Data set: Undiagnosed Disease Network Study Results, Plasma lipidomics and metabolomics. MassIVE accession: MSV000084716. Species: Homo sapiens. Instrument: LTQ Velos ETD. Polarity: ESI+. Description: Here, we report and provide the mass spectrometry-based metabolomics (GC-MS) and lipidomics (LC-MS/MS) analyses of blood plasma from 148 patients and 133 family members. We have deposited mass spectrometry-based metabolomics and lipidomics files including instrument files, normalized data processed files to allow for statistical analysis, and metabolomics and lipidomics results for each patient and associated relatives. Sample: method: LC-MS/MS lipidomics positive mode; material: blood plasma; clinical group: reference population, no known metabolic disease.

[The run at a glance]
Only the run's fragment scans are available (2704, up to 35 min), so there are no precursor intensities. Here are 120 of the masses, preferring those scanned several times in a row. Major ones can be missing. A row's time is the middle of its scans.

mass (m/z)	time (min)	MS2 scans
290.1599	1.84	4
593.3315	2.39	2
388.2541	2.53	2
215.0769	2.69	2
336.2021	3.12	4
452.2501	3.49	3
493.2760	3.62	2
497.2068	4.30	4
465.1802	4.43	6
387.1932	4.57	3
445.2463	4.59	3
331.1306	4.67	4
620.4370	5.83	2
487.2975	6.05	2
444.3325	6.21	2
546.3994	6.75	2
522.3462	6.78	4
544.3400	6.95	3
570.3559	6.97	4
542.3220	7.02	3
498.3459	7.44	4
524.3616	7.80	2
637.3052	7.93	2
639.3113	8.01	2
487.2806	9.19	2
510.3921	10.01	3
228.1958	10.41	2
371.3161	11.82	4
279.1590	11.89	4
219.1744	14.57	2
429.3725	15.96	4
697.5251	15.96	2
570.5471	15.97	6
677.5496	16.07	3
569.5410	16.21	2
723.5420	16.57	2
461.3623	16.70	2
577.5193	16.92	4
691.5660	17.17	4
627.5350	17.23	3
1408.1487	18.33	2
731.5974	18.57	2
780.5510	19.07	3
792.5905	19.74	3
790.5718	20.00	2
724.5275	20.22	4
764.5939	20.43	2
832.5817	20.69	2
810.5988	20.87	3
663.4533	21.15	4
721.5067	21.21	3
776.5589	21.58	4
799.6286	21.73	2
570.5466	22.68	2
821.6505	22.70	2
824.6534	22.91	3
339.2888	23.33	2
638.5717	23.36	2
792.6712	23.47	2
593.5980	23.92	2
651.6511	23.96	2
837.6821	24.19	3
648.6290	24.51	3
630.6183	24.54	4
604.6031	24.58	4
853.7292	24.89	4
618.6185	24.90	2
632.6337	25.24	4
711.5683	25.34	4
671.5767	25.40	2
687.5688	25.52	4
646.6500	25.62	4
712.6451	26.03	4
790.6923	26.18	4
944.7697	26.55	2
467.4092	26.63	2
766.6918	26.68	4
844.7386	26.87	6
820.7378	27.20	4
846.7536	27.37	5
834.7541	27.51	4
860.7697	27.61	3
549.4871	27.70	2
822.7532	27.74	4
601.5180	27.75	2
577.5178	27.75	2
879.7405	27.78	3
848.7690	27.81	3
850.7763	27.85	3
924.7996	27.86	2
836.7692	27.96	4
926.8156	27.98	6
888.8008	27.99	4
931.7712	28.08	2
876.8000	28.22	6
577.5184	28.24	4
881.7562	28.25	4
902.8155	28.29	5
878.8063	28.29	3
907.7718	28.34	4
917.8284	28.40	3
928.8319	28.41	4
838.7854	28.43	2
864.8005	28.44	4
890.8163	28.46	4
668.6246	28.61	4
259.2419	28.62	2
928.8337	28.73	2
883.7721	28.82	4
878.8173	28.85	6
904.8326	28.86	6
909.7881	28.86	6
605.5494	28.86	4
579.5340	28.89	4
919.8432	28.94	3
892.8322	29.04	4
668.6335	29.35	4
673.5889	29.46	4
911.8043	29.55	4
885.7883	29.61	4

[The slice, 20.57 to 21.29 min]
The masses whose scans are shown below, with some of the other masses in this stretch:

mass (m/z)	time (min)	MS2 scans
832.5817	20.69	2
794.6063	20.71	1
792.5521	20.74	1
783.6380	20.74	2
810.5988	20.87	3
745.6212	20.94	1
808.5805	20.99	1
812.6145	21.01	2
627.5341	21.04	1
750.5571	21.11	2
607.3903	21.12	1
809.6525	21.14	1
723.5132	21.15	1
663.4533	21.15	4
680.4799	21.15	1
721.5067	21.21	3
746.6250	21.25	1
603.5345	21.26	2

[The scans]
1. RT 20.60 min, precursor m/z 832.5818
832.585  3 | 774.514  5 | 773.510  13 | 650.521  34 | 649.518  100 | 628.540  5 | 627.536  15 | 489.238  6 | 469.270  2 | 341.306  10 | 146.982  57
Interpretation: Ion formula probably C46H84NNaO8P+. Estimated probability 0.77. Class: Glycerophospholipids.
Fragment ions: m/z 832.585 C46H84NNaO8P+ (precursor); m/z 773.510 C43H75NaO8P+; m/z 627.536 C41H71O4+; m/z 489.238 C25H39NaO6P+; m/z 341.306 C21H41O3+; m/z 146.982 C2H5NaO4P+

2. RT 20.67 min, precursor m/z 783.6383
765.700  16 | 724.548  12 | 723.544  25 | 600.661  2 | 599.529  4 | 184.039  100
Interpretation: C45H88N2O6P+; most likely C45H87N2O6P as [M+H]+. No structure assigned. A better scan would help confirm this. Estimated probability 0.83.
Fragment ions: m/z 184.039 C11H6NO2+

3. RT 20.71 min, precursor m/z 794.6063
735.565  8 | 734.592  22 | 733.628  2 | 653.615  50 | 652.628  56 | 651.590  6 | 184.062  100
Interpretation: Ion formula probably C46H85NO7P+.

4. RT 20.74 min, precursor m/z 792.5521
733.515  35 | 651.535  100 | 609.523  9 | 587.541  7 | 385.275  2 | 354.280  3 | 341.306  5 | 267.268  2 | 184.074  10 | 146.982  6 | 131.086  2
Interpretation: Ion formula probably C45H79NO8P+. Estimated probability 0.88. Class: Glycerophospholipids.
Fragment ions: m/z 733.515 C43H74O7P+; m/z 651.535 C43H71O4+; m/z 587.541 C39H71O3+; m/z 341.306 C21H41O3+; m/z 184.074 C5H15NO4P+

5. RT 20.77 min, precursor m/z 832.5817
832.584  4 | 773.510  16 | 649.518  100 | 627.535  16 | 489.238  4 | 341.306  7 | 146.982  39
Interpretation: A weak lead: PC 38:4, C46H84NO8P, [M+Na]+. Estimated probability 0.50.
Fragment ions: m/z 832.584 C46H84NNaO8P+ (precursor); m/z 773.510 C43H75NaO8P+; m/z 627.535 C41H71O4+; m/z 489.238 C25H39NaO6P+; m/z 341.306 C21H41O3+; m/z 146.982 C2H5NaO4P+

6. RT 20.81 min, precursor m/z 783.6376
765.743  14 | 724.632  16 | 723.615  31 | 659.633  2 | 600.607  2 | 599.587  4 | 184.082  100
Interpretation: Ion formula probably C45H88N2O6P+. A better scan would help confirm this.

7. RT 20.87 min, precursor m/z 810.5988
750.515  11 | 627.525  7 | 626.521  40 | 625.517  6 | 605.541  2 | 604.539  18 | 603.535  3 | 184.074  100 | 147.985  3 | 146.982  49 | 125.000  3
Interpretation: C46H85NO8P+; most likely C46H84NO8P as [M+H]+. No structure assigned. Estimated probability 0.99. Class: Glycerophospholipids.
Fragment ions: m/z 625.517 C34H74O7P+; m/z 184.074 C5H15NO4P+

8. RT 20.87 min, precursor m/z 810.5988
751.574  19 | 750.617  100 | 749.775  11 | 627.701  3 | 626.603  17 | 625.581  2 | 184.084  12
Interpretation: Probably PC 38:4, C46H84NO8P, as [M+H]+. Estimated probability 0.83.

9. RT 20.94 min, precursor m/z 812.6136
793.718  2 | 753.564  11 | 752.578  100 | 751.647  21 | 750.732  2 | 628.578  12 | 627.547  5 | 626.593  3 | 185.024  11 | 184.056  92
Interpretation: Ion formula probably C46H87NO8P+. A better scan would help confirm this.

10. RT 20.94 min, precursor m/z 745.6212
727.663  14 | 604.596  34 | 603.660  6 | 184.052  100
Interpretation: Probably PE-Cer 40:1;O2, C42H85N2O6P, as [M+H]+. Estimated probability 0.82.

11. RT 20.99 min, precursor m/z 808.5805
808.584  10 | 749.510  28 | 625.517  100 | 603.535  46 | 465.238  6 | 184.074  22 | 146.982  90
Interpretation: C44H84NNaO8P+; most likely C44H84NO8P as [M+Na]+. No structure assigned. Estimated probability 0.70. Class: Glycerophospholipids.
Fragment ions: m/z 808.584 C44H84NNaO8P+ (precursor); m/z 749.510 C41H75NaO8P+; m/z 603.535 C39H71O4+; m/z 465.238 C23H39NaO6P+; m/z 146.982 C2H5NaO4P+

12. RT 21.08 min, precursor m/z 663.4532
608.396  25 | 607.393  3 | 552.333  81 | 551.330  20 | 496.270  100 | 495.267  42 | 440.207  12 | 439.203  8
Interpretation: [M+H]+ of C42H63O4P, probably Tris(2,4-di-tert-butylphenyl)phosphate, CC(C)(C)c1ccc(OP(=O)(Oc2ccc(C(C)(C)C)cc2C(C)(C)C)Oc2ccc(C(C)(C)C)cc2C(C)(C)C)c(C(C)(C)C)c1.

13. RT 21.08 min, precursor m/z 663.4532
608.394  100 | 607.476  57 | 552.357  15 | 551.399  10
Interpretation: Composition C42H64O4P+; not identified further. A better scan would help confirm this.

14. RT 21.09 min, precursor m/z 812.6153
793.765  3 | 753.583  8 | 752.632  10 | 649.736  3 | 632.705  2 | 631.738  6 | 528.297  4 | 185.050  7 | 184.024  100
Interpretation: Probably PC 38:3, C46H86NO8P, as [M+H]+. A better scan would help confirm this. Estimated probability 0.87.
Fragment ions: m/z 753.583 C44H82O7P+; m/z 184.024 C7H6NO5+

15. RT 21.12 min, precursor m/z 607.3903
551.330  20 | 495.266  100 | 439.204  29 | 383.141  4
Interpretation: C38H56O4P+; most likely C38H55O4P as [M+H]+. No structure assigned. Estimated probability 0.88. Class: Organic phosphoric acids and derivatives.
Chance of each structure for C38H55O4P [M+H]+: CC(C)(C)c1ccc(OP(=O)(Oc2ccc(C(C)(C)C)cc2C(C)(C)C)Oc2ccc(C(C)(C)C)cc2C(C)(C)C)cc1 (in silico), p=16%; (2-tert-butylphenyl) bis(2,4-ditert-butylphenyl) phosphate, CC(C)(C)c1ccc(OP(=O)(Oc2ccccc2C(C)(C)C)Oc2ccc(C(C)(C)C)cc2C(C)(C)C)c(C(C)(C)C)c1, p=4%; not listed, p=80%
Fragment ions: m/z 551.330 C34H48O4P+; m/z 495.266 C30H40O4P+; m/z 439.204 C26H32O4P+

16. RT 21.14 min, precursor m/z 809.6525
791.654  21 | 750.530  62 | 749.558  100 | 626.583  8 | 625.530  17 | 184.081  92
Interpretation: Ion formula probably C47H90N2O6P+. A better scan would help confirm this. Some main peaks are unassigned, so the spectrum may be mixed.

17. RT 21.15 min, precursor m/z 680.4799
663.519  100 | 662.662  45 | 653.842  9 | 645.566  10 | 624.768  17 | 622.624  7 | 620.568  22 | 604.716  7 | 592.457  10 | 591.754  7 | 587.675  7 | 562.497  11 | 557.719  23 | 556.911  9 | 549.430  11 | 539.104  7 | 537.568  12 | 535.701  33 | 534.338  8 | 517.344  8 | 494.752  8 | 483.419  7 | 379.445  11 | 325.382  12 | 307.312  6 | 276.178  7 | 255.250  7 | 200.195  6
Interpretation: Ion formula probably C42H67NO4P+. This ion alone may not settle the call. Some main peaks are unassigned, so the spectrum may be mixed.

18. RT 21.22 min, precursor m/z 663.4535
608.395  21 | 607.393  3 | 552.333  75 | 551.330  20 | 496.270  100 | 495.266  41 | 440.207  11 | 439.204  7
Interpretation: [M+H]+ of C42H63O4P, probably Tris(2,4-di-tert-butylphenyl)phosphate, CC(C)(C)c1ccc(OP(=O)(Oc2ccc(C(C)(C)C)cc2C(C)(C)C)Oc2ccc(C(C)(C)C)cc2C(C)(C)C)c(C(C)(C)C)c1.

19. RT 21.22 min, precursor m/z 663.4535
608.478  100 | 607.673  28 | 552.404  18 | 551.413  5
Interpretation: Composition C42H64O4P+; not identified further. A better scan would help confirm this.

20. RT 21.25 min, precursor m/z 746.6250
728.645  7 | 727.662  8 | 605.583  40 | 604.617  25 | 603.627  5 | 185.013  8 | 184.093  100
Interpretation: Ion formula probably C42H86N2O6P+. The selected precursor is its M+1 isotope peak.

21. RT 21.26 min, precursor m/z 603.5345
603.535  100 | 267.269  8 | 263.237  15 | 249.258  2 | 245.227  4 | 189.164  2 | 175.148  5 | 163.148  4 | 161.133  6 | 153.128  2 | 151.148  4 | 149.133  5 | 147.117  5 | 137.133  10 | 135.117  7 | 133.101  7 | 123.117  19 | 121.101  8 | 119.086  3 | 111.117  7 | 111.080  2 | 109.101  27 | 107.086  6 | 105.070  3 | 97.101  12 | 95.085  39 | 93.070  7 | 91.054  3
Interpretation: C39H71O4+; most likely C39H72O5 as [M+H-H2O]+. No structure assigned. Estimated probability 0.92. Class: Glycerolipids.
Fragment ions: m/z 603.535 C39H71O4+ (precursor); m/z 267.269 C18H35O+; m/z 263.237 C18H31O+; m/z 249.258 C18H33+; m/z 245.227 C18H29+; m/z 189.164 C14H21+; m/z 175.148 C13H19+; m/z 163.148 C12H19+; m/z 161.133 C12H17+; m/z 153.128 C10H17O+; m/z 151.148 C11H19+; m/z 149.133 C11H17+; m/z 147.117 C11H15+; m/z 137.133 C10H17+; m/z 135.117 C10H15+; m/z 133.101 C10H13+; m/z 123.117 C9H15+; m/z 121.101 C9H13+; m/z 119.086 C9H11+; m/z 111.117 C8H15+; m/z 111.080 C7H11O+; m/z 109.101 C8H13+; m/z 107.086 C8H11+; m/z 105.070 C8H9+; m/z 97.101 C7H13+; m/z 95.085 C7H11+; m/z 93.070 C7H9+; m/z 91.054 C7H7+

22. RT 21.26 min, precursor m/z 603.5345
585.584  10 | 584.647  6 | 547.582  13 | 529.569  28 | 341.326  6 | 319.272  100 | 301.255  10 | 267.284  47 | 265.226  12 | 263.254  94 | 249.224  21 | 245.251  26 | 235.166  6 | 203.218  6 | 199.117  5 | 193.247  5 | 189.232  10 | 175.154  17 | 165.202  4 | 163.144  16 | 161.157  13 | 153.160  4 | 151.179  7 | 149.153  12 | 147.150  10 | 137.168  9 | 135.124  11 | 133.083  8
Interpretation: Ion formula probably C39H71O4+. A better scan would help confirm this. Some main peaks are unassigned, so the spectrum may be mixed.

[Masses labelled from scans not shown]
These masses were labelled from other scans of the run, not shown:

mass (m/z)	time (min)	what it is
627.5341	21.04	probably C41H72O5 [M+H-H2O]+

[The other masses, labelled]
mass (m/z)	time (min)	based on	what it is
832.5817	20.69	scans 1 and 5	tentatively PC 38:4, C46H84NO8P [M+Na]+
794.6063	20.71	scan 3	tentatively C46H85NO7P+
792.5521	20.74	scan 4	tentatively C45H79NO8P+
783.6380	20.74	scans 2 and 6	probably C45H87N2O6P [M+H]+
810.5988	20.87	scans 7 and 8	likely PC 38:4, C46H84NO8P [M+H]+
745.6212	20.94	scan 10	likely PE-Cer 40:1;O2, C42H85N2O6P [M+H]+
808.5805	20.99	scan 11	probably C44H84NO8P [M+Na]+
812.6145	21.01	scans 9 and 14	likely PC 38:3, C46H86NO8P [M+H]+
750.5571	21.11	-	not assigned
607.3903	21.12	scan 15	probably C38H55O4P [M+H]+
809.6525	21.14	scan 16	tentatively C47H90N2O6P+ (the spectrum may be mixed)
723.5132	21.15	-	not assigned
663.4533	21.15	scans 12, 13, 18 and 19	likely Tris(2,4-di-tert-butylphenyl)phosphate, C42H63O4P [M+H]+, usually a lab contaminant
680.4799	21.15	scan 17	tentatively C42H67NO4P+ (the spectrum may be mixed)
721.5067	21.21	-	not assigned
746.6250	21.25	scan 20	perhaps an isotope peak of C42H86N2O6P+
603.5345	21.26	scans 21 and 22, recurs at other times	probably C39H72O5 [M+H-H2O]+ (perhaps background, or a peak's tail)